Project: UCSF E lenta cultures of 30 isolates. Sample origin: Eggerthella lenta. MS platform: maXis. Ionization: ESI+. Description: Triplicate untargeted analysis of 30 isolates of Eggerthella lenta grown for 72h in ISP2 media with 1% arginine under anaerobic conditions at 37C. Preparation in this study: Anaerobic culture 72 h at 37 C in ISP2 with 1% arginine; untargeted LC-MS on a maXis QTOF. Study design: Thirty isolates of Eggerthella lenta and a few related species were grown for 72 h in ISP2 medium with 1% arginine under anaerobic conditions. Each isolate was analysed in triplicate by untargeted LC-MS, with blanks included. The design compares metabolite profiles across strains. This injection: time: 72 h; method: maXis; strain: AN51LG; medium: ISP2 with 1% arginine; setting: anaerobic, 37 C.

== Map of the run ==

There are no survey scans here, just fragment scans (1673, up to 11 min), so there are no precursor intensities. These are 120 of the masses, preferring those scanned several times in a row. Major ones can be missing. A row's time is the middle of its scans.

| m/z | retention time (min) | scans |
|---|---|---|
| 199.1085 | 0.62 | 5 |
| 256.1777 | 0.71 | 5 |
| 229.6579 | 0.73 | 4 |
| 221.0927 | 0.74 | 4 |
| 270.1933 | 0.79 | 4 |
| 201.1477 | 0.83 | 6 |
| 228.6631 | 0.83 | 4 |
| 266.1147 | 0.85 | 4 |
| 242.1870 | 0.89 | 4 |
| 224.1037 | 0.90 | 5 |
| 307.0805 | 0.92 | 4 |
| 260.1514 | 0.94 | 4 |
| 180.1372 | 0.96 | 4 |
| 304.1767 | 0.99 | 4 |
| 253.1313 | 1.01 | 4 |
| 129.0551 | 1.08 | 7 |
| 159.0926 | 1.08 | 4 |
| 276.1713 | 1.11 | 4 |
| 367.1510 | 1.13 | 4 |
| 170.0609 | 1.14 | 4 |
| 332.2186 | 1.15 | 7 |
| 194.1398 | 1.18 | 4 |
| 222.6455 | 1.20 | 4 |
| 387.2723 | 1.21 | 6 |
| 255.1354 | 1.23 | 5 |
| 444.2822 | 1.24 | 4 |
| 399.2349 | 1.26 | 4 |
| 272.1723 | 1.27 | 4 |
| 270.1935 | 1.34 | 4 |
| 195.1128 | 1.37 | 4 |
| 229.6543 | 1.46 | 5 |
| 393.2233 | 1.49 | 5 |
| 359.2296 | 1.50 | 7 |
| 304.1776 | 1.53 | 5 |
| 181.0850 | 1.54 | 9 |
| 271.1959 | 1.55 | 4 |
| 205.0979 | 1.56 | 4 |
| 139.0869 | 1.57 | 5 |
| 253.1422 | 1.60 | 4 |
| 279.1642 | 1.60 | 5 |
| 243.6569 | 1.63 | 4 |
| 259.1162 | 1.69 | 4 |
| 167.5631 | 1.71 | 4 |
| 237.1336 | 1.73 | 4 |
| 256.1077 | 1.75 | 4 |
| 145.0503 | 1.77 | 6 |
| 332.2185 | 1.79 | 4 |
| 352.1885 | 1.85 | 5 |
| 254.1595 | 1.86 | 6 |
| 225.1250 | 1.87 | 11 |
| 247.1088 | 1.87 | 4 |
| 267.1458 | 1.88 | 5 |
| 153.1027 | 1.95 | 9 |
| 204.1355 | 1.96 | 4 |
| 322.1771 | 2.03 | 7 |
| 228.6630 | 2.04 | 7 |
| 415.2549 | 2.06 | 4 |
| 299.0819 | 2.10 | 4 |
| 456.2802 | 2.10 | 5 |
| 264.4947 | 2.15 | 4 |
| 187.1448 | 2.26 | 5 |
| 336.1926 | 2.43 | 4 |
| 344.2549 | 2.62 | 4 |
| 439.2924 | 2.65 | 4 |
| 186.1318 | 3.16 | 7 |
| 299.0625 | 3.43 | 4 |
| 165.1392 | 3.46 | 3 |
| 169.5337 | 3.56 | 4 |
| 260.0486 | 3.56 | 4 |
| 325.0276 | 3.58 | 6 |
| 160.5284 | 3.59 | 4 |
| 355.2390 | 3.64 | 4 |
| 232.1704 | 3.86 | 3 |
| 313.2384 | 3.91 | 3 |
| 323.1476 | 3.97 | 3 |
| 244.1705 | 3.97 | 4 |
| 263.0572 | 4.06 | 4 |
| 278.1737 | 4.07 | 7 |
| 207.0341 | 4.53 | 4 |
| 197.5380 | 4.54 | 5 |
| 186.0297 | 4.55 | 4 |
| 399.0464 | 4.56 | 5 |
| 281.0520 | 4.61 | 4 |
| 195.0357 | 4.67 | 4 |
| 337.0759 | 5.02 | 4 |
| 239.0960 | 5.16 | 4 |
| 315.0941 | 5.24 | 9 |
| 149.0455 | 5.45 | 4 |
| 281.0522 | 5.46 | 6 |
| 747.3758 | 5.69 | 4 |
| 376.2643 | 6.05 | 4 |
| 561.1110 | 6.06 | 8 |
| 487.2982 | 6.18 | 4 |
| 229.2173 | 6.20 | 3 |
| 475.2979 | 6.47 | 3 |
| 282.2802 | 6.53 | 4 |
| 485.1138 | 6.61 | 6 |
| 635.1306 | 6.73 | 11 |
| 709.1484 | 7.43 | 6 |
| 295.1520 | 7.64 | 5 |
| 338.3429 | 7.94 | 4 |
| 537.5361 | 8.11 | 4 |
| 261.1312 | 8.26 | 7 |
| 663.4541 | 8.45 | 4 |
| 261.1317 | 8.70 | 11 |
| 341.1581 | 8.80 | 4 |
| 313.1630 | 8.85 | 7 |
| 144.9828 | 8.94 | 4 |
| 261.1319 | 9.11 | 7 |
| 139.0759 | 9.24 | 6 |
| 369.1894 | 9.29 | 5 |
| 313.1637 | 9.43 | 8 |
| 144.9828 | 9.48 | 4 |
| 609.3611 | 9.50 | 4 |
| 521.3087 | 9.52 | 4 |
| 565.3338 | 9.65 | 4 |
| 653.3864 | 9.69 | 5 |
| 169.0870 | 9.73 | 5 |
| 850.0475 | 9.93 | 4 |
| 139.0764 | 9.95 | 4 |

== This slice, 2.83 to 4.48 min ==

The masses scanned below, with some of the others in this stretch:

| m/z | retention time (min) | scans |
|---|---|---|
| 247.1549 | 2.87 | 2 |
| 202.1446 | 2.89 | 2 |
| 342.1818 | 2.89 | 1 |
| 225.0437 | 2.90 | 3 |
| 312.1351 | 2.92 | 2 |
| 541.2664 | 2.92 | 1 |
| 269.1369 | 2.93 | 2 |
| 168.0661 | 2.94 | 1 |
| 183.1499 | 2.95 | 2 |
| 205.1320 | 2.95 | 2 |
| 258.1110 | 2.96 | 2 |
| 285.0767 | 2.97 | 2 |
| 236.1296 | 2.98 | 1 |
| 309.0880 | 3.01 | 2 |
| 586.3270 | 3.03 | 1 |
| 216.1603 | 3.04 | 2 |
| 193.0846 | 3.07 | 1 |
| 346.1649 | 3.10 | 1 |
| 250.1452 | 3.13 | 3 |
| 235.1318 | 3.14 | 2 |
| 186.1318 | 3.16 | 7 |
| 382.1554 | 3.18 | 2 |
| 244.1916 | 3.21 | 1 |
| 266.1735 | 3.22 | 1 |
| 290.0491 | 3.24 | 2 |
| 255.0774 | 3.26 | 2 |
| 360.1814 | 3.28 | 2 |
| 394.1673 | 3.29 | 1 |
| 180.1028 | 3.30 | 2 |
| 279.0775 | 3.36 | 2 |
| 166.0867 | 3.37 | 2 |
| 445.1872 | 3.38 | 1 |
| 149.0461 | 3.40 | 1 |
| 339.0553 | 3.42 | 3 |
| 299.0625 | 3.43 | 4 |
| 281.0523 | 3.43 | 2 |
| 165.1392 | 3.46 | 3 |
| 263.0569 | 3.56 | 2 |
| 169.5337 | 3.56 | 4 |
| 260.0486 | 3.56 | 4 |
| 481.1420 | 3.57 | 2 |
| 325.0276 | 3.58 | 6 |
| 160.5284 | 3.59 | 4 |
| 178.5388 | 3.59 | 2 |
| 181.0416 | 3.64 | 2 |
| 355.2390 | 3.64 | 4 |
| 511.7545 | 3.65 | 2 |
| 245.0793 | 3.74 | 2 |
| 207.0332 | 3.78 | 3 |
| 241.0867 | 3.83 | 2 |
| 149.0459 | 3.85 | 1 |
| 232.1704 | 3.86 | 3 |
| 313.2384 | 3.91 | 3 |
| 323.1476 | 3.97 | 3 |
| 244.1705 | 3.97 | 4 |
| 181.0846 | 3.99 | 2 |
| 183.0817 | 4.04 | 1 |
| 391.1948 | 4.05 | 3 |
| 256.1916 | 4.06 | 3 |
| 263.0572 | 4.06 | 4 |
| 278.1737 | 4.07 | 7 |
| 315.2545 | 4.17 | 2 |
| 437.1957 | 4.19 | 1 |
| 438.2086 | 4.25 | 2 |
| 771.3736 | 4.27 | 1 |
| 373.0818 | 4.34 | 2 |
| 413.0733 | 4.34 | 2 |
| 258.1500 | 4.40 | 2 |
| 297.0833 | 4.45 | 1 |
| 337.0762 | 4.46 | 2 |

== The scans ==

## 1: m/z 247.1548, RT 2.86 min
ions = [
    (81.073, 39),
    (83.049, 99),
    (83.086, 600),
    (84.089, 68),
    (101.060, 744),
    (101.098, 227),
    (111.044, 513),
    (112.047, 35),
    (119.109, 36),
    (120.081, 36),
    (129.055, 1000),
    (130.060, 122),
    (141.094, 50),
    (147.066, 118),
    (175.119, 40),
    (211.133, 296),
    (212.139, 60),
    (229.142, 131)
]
Ion C12H23O5+, likely [M+H]+ of C12H22O5; structure open. Estimated probability 0.97.
Possible structures for C12H22O5 [M+H]+ (probability):
6-(6-hydroxyhexoxy)-6-oxohexanoic acid, O=C(O)CCCCC(=O)OCCCCCCO (in silico), p=0.06
6-(3-hydroxyhexoxy)-6-oxohexanoic acid, CCCC(O)CCOC(=O)CCCCC(=O)O, p=0.06
6-(4-hydroxyhexoxy)-6-oxohexanoic acid, CCC(O)CCCOC(=O)CCCCC(=O)O, p=0.04
6-(2-hydroxyhexoxy)-6-oxohexanoic acid, CCCCC(O)COC(=O)CCCCC(=O)O, p=0.04
something else, p=0.80
Fragment ions:
83.049 C5H7O+
83.086 C6H11+
101.060 C5H9O2+
111.044 C6H7O2+
129.055 C6H9O3+
147.066 C6H11O4+
211.133 C12H19O3+

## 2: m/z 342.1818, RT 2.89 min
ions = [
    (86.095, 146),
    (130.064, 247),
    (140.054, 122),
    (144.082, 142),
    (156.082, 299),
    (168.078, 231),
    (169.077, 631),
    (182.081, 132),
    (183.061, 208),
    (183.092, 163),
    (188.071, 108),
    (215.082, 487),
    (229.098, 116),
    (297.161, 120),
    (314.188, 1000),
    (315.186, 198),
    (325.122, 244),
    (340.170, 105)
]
Ion C19H24N3O3+, likely [M+H]+ of C19H23N3O3; structure open. Estimated probability 0.94.
Fragment ions:
156.082 C11H10N+
168.078 C7H10N3O2+
169.077 C11H9N2+
183.092 C12H11N2+
188.071 C11H10NO2+
215.082 C12H11N2O2+
229.098 C13H13N2O2+
297.161 C18H21N2O2+
314.188 C18H24N3O2+

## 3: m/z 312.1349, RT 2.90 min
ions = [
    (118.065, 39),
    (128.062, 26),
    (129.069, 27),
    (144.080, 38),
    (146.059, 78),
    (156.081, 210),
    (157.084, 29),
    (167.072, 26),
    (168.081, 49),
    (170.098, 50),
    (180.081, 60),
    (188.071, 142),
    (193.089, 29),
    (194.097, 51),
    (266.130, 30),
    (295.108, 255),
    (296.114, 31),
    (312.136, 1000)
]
Composition C17H18N3O3+; not identified further. Estimated probability 0.99.
Fragment ions:
118.065 C8H8N+
128.062 C10H8+•
144.080 C10H10N+
156.081 C11H10N+
168.081 C12H10N+
170.098 C12H12N+
180.081 C13H10N+
188.071 C11H10NO2+
193.089 C14H11N+•
194.097 C14H12N+
266.130 C16H16N3O+
295.108 C17H15N2O3+
312.136 C17H18N3O3+ (precursor)

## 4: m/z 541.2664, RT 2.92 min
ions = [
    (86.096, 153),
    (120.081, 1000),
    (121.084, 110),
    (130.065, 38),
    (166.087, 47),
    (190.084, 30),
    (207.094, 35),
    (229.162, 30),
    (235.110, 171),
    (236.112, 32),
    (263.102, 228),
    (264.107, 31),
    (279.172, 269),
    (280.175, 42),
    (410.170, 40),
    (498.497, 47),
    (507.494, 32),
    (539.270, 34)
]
Ion C28H37N4O7+, likely [M+H]+ of C28H36N4O7; structure open. Estimated probability 0.96.
Fragment ions:
120.081 C8H10N+
166.087 C9H12NO2+
235.110 C12H15N2O3+
263.102 C13H15N2O4+
279.172 C15H23N2O3+
410.170 C22H24N3O5+

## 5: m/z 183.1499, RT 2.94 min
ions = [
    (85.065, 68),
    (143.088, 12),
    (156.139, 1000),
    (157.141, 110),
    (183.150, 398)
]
Ion C10H19N2O+, likely [M+H]+ of C10H18N2O; structure open. Estimated probability 0.97.
Fragment ions:
85.065 C5H9O+
156.139 C9H18NO+
183.150 C10H19N2O+ (precursor)

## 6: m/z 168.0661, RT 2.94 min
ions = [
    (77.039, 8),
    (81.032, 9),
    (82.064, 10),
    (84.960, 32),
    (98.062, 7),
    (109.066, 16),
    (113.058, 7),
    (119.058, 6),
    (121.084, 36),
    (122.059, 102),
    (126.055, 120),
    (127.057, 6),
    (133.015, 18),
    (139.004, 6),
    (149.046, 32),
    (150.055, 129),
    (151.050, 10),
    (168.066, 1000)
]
Ion C8H10NO3+, likely [M+H]+ of C8H9NO3; structure open. Estimated probability 0.95.
Fragment ions:
77.039 C6H5+
82.064 C5H8N+
109.066 C7H9O+
126.055 C6H8NO2+
150.055 C8H8NO2+
168.066 C8H10NO3+ (precursor)

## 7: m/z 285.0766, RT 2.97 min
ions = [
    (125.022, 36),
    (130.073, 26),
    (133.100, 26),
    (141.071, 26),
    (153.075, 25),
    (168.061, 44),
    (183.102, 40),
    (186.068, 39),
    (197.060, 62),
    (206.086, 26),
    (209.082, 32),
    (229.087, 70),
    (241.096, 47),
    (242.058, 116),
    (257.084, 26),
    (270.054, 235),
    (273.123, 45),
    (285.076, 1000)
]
Composition C16H13O5+; not identified further. Estimated probability 1.00.
Possible structures for C16H12O5 [M+H]+ (probability):
biochanin A, COc1ccc(-c2coc3cc(O)cc(O)c3c2=O)cc1, p=0.10
Glycitein, COc1cc2c(=O)c(-c3ccc(O)cc3)coc2cc1O, p=0.04
something else, p=0.86
Fragment ions:
141.071 C11H9+
186.068 C12H10O2+•
197.060 C13H9O2+
229.087 C14H13O3+
242.058 C14H10O4+•
270.054 C15H10O5+•
285.076 C16H13O5+ (precursor)

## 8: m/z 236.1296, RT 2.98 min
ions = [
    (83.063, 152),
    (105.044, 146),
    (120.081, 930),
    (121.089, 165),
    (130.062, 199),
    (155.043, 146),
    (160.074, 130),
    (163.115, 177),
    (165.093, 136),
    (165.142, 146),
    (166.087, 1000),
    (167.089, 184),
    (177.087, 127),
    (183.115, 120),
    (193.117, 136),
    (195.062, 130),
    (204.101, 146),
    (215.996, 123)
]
Ion C13H18NO3+, likely [M+H]+ of C13H17NO3; structure open.

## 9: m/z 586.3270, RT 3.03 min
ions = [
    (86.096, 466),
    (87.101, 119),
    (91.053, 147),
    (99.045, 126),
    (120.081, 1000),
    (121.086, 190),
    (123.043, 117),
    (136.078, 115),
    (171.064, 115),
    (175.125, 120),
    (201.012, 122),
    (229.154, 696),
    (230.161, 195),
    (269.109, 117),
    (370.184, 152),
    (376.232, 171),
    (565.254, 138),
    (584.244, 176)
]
Low-mass fragments fit 120.081 C8H10N+, 86.096 C5H12N+. Commonly read as 120.081 (phenylalanine immonium), 86.096 (leucine or isoleucine immonium), though other structures fit.

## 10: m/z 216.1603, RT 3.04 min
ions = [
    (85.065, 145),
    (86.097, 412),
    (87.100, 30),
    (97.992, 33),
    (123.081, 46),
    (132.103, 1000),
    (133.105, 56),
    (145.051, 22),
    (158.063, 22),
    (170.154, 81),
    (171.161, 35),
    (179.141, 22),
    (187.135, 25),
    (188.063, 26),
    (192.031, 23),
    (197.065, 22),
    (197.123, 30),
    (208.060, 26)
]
Ion C11H22NO3+, likely [M+H]+ of C11H21NO3; structure open. Estimated probability 0.96. Likely class: Carboxylic acids and derivatives.
Possible structures for C11H21NO3 [M+H]+ (probability):
4-methyl-2-(3-methylbutanoylamino)pentanoic acid, CC(C)CC(=O)NC(CC(C)C)C(=O)O (in silico), p=0.05
4-methyl-2-(2-methylbutanoylamino)pentanoic acid, CCC(C)C(=O)NC(CC(C)C)C(=O)O, p=0.05
something else, p=0.90
Fragment ions:
85.065 C5H9O+
86.097 C5H12N+
123.081 C8H11O+
132.103 C6H14NO2+
170.154 C10H20NO+

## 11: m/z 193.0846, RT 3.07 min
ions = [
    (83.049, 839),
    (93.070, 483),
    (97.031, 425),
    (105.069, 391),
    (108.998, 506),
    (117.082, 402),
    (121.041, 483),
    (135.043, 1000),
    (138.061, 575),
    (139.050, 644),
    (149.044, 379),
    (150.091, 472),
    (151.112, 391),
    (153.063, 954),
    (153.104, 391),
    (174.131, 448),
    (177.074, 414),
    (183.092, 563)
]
Low-mass fragments fit 139.050 C6H7N2O2+, 93.070 C7H9+.

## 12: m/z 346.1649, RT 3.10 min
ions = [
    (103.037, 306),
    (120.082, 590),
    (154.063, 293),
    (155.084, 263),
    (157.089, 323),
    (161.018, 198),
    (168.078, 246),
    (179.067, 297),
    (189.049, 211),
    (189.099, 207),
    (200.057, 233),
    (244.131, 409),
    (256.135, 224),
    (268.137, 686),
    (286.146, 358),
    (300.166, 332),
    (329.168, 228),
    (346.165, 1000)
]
Composition C19H24NO5+; not identified further. A better scan would help confirm this. Much of the strong signal is not assigned to this ion.

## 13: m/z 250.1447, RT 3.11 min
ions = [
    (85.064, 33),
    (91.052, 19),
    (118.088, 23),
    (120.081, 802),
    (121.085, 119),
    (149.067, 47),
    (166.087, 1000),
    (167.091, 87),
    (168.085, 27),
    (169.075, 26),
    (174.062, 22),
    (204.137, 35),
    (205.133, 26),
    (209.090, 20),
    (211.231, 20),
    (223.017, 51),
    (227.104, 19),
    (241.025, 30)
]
Composition C14H20NO3+; not identified further. A better scan would help confirm this. Estimated probability 0.98.
Fragment ions:
120.081 C8H10N+
166.087 C9H12NO2+

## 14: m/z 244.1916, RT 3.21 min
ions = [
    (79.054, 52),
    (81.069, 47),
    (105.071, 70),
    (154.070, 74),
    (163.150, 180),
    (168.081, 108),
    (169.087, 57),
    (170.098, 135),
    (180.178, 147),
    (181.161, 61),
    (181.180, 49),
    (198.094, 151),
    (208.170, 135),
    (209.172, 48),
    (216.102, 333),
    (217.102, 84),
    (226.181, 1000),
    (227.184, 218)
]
[M+H]+ of C13H25NO3; probably N-Undecanoylglycine, CCCCCCCCCCC(=O)NCC(=O)O or a near isomer. Estimated probability 0.74.
Possible structures for C13H25NO3 [M+H]+ (probability):
N-Undecanoylglycine, CCCCCCCCCCC(=O)NCC(=O)O, p=0.43
something else, p=0.57
Fragment ions:
79.054 C6H7+
105.071 C8H9+
163.150 C12H19+
208.170 C13H22NO+
226.181 C13H24NO2+

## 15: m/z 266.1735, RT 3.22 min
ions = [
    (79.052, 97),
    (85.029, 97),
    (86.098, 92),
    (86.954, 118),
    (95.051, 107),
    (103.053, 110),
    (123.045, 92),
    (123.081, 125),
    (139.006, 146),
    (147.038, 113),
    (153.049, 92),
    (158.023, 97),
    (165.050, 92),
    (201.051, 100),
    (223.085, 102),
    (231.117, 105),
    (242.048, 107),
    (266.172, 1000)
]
Appears at about the same time as scan 14, and the two masses fit one molecule, C13H25NO3, as [M+H]+ there and [M+Na]+ here. The ion is then C13H25NNaO3+.

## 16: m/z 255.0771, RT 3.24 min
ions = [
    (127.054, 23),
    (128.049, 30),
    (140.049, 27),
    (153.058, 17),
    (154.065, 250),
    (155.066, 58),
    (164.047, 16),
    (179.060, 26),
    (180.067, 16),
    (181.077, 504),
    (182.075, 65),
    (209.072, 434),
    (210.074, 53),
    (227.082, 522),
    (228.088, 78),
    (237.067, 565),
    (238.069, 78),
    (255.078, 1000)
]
Ion C14H11N2O3+, likely [M+H]+ of C14H10N2O3; structure open. Estimated probability 0.96.
Possible structures for C14H10N2O3 [M+H]+ (probability):
9H-Pyrido(3,4-b)indole-3-carboxylic acid, 1-acetyl-, CC(=O)c1nc(C(=O)O)cc2c1[nH]c1ccccc12, p=0.15
O=C(O)c1cc2c([nH]c3ccccc32)c(C=CO)n1 (in silico), p=0.10
something else, p=0.75
Fragment ions:
127.054 C10H7+
154.065 C11H8N+
179.060 C12H7N2+
181.077 C12H9N2+
209.072 C13H9N2O+
227.082 C13H11N2O2+
237.067 C14H9N2O2+
255.078 C14H11N2O3+ (precursor)

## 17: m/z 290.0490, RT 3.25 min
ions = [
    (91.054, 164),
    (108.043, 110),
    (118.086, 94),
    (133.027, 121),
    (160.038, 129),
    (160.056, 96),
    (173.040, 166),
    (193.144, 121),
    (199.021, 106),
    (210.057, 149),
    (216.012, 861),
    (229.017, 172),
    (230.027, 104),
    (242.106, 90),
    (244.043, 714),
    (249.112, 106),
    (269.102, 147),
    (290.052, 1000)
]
Losses from the precursor: CH2O2 to 244.043. Low-mass fragments fit 91.054 C7H7+. Commonly read as 91.054 (benzyl or tropylium), though other structures fit.

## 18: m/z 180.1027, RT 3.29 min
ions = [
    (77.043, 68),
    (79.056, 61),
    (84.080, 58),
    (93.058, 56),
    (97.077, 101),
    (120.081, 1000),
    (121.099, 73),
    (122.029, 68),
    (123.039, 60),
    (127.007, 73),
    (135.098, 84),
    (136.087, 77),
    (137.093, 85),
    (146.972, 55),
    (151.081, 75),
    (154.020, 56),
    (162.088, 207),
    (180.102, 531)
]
Ion C10H14NO2+, likely [M+H]+ of C10H13NO2; structure open. Estimated probability 0.91.
Fragment ions:
120.081 C8H10N+
180.102 C10H14NO2+ (precursor)

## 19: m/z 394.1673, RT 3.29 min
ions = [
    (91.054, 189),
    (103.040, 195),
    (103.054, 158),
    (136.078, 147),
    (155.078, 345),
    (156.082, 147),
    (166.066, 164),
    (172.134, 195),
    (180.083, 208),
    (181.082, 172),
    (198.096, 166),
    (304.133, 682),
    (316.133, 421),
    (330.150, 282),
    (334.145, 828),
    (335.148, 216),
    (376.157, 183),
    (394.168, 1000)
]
Best ion formula, uncertain: C23H24NO5+. A better scan would help confirm this. Estimated probability 0.82.
Fragment ions:
91.054 C7H7+
103.040 C4H7O3+
103.054 C8H7+
166.066 C12H8N+
316.133 C21H18NO2+
330.150 C22H20NO2+
334.145 C21H20NO3+
376.157 C23H22NO4+
394.168 C23H24NO5+ (precursor)

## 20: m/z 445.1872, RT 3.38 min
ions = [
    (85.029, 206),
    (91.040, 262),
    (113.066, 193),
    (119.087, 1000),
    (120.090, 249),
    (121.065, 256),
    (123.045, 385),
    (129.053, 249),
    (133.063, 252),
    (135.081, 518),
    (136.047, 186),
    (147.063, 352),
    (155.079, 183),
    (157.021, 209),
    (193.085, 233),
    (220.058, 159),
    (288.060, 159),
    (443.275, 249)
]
Best ion formula, uncertain: C24H29O8+. Much of the strong signal is not assigned to this ion.

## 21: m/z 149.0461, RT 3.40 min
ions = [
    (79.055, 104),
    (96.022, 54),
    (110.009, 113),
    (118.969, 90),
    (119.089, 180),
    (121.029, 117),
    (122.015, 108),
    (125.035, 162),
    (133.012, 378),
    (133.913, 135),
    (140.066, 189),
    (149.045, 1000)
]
Best ion formula, uncertain: C6H13S2+. A better scan would help confirm this. Much of the strong signal is not assigned to this ion.

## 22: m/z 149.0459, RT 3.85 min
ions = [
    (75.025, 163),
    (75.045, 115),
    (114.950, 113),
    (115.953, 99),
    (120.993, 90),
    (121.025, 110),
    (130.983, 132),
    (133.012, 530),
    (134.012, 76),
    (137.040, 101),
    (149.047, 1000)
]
Composition C6H13S2+; not identified further. A better scan would help confirm this.

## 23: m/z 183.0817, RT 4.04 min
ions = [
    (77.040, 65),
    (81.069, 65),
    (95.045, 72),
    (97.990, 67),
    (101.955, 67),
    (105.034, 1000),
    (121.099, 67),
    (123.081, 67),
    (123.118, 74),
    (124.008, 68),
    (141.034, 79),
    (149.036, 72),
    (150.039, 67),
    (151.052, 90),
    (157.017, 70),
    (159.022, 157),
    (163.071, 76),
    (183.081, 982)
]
[M+H]+ of C13H10O; best candidate, uncertain: Benzophenone, O=C(c1ccccc1)c1ccccc1. Estimated probability 0.57.
Possible structures for C13H10O [M+H]+ (probability):
Benzophenone, O=C(c1ccccc1)c1ccccc1, p=0.57
something else, p=0.43
Fragment ions:
105.034 C7H5O+
183.081 C13H11O+ (precursor)

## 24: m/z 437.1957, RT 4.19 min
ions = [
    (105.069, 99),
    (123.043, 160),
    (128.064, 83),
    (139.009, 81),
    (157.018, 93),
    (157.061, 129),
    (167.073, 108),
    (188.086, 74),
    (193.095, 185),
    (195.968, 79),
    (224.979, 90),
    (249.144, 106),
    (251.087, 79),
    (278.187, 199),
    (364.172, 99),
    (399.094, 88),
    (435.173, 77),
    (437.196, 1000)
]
Best ion formula, uncertain: C24H30NaO6+. Another ion of the same compound would help confirm this.

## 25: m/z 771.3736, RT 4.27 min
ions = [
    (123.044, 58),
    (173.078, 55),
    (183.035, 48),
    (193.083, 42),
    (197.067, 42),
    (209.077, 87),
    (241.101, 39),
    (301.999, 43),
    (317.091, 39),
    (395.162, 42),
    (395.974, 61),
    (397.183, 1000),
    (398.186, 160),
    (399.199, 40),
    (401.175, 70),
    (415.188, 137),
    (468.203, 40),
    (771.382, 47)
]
Best ion formula, uncertain: C44H60NaO6S2+. Another ion of the same compound would help confirm this. Estimated probability 0.51.
Fragment ions:
123.044 C7H7O2+
173.078 C6H14NaO4+
193.083 C9H14NaO3+
197.067 C7H17O2S2+
395.162 C25H24NaO3+
415.188 C25H28NaO4+
771.382 C44H60NaO6S2+ (precursor)

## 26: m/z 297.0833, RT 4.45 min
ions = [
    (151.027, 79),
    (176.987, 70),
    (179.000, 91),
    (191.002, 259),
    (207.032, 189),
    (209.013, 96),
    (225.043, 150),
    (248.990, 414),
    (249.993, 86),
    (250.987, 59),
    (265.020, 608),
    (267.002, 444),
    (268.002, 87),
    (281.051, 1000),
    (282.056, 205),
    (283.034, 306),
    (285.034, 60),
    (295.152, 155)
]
Reads as siloxane background ion. A better scan would help confirm this. Estimated probability 0.93.

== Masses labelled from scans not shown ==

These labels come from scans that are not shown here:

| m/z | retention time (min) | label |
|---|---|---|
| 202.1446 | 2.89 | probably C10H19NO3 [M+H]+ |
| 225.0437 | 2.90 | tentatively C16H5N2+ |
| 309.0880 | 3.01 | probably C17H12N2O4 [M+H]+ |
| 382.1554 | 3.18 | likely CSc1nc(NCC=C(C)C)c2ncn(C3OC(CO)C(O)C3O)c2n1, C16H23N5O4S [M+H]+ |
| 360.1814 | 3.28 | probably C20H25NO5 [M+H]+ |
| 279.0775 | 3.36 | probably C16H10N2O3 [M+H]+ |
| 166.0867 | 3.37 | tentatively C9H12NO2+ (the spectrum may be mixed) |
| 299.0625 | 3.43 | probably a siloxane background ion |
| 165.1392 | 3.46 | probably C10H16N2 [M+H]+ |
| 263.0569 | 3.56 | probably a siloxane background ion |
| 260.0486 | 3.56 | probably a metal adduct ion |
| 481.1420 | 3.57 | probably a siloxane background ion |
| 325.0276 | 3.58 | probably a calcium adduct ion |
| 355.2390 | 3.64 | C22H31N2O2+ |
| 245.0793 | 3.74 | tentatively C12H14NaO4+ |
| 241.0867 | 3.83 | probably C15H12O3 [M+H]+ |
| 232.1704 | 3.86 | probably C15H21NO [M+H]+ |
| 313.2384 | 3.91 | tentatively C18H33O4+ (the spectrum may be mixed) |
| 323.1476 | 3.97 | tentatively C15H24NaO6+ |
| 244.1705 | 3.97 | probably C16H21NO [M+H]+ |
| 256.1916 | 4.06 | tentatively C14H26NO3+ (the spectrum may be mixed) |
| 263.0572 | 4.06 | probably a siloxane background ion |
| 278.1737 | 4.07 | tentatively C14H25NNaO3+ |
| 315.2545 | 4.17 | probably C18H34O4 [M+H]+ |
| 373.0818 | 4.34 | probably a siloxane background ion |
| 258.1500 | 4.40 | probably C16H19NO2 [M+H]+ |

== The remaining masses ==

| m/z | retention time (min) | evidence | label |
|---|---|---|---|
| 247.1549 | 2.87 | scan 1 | probably C12H22O5 [M+H]+ |
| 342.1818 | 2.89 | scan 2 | probably C19H23N3O3 [M+H]+ |
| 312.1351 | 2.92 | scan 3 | C17H18N3O3+ |
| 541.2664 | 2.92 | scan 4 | probably C28H36N4O7 [M+H]+ |
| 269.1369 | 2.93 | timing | probably [M+Na]+ of the molecule that gives 247.1549 (C12H22O5) |
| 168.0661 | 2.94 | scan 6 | probably C8H9NO3 [M+H]+ |
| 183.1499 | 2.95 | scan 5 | probably C10H18N2O [M+H]+ |
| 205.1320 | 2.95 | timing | probably [M+Na]+ of the molecule that gives 183.1499 (C10H18N2O) |
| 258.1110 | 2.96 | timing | probably [M+Na]+ of the molecule that gives 236.1296 (C13H17NO3) |
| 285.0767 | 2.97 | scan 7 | C16H13O5+ |
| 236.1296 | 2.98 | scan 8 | probably C13H17NO3 [M+H]+ |
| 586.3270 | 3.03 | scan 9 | unknown |
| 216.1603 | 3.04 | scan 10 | probably C11H21NO3 [M+H]+ |
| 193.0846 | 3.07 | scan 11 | unknown |
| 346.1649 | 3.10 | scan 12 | probably C19H24NO5+ (the spectrum may be mixed) |
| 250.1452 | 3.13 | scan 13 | probably C14H20NO3+ |
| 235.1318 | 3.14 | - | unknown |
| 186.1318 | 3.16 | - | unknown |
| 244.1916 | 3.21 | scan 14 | likely N-Undecanoylglycine or an isomer, C13H25NO3 [M+H]+ |
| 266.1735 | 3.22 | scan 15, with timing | probably [M+Na]+ of the molecule that gives 244.1916 (likely N-Undecanoylglycine or an isomer) |
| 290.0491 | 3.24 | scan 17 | unknown |
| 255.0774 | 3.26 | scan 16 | probably C14H10N2O3 [M+H]+ |
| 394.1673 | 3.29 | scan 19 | tentatively C23H24NO5+ |
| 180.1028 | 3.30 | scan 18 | probably C10H13NO2 [M+H]+ |
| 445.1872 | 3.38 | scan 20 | tentatively C24H29O8+ (the spectrum may be mixed) |
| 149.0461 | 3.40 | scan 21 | tentatively C6H13S2+ (the spectrum may be mixed) |
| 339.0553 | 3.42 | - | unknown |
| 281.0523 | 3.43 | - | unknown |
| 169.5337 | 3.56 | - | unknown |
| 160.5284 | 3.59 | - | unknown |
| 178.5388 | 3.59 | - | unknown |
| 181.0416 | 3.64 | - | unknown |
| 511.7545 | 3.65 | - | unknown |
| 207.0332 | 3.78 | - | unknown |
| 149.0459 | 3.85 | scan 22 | probably C6H13S2+ |
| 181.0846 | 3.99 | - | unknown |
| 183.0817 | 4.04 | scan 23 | tentatively Benzophenone, C13H10O [M+H]+, usually a lab contaminant |
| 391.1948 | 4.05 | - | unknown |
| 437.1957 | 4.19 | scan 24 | tentatively C24H30NaO6+ |
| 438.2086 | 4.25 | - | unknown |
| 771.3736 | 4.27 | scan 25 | tentatively C44H60NaO6S2+ |
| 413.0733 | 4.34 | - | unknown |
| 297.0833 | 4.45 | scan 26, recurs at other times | probably a siloxane background ion (perhaps background, or a peak's tail) |
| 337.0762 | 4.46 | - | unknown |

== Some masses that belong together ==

- At 2.87 min, 2 masses probably come from one molecule, C12H22O5: 247.1549 [M+H]+ and 269.1369 [M+Na]+.
- At 2.95 min, 2 masses probably come from one molecule, C10H18N2O: 183.1499 [M+H]+ and 205.1320 [M+Na]+.
- At 2.98 min, 2 masses probably come from one molecule, C13H17NO3: 236.1296 [M+H]+ and 258.1110 [M+Na]+.
- At 3.21 min, 2 masses probably come from one molecule, likely N-Undecanoylglycine or an isomer (C13H25NO3): 244.1916 [M+H]+ and 266.1735 [M+Na]+.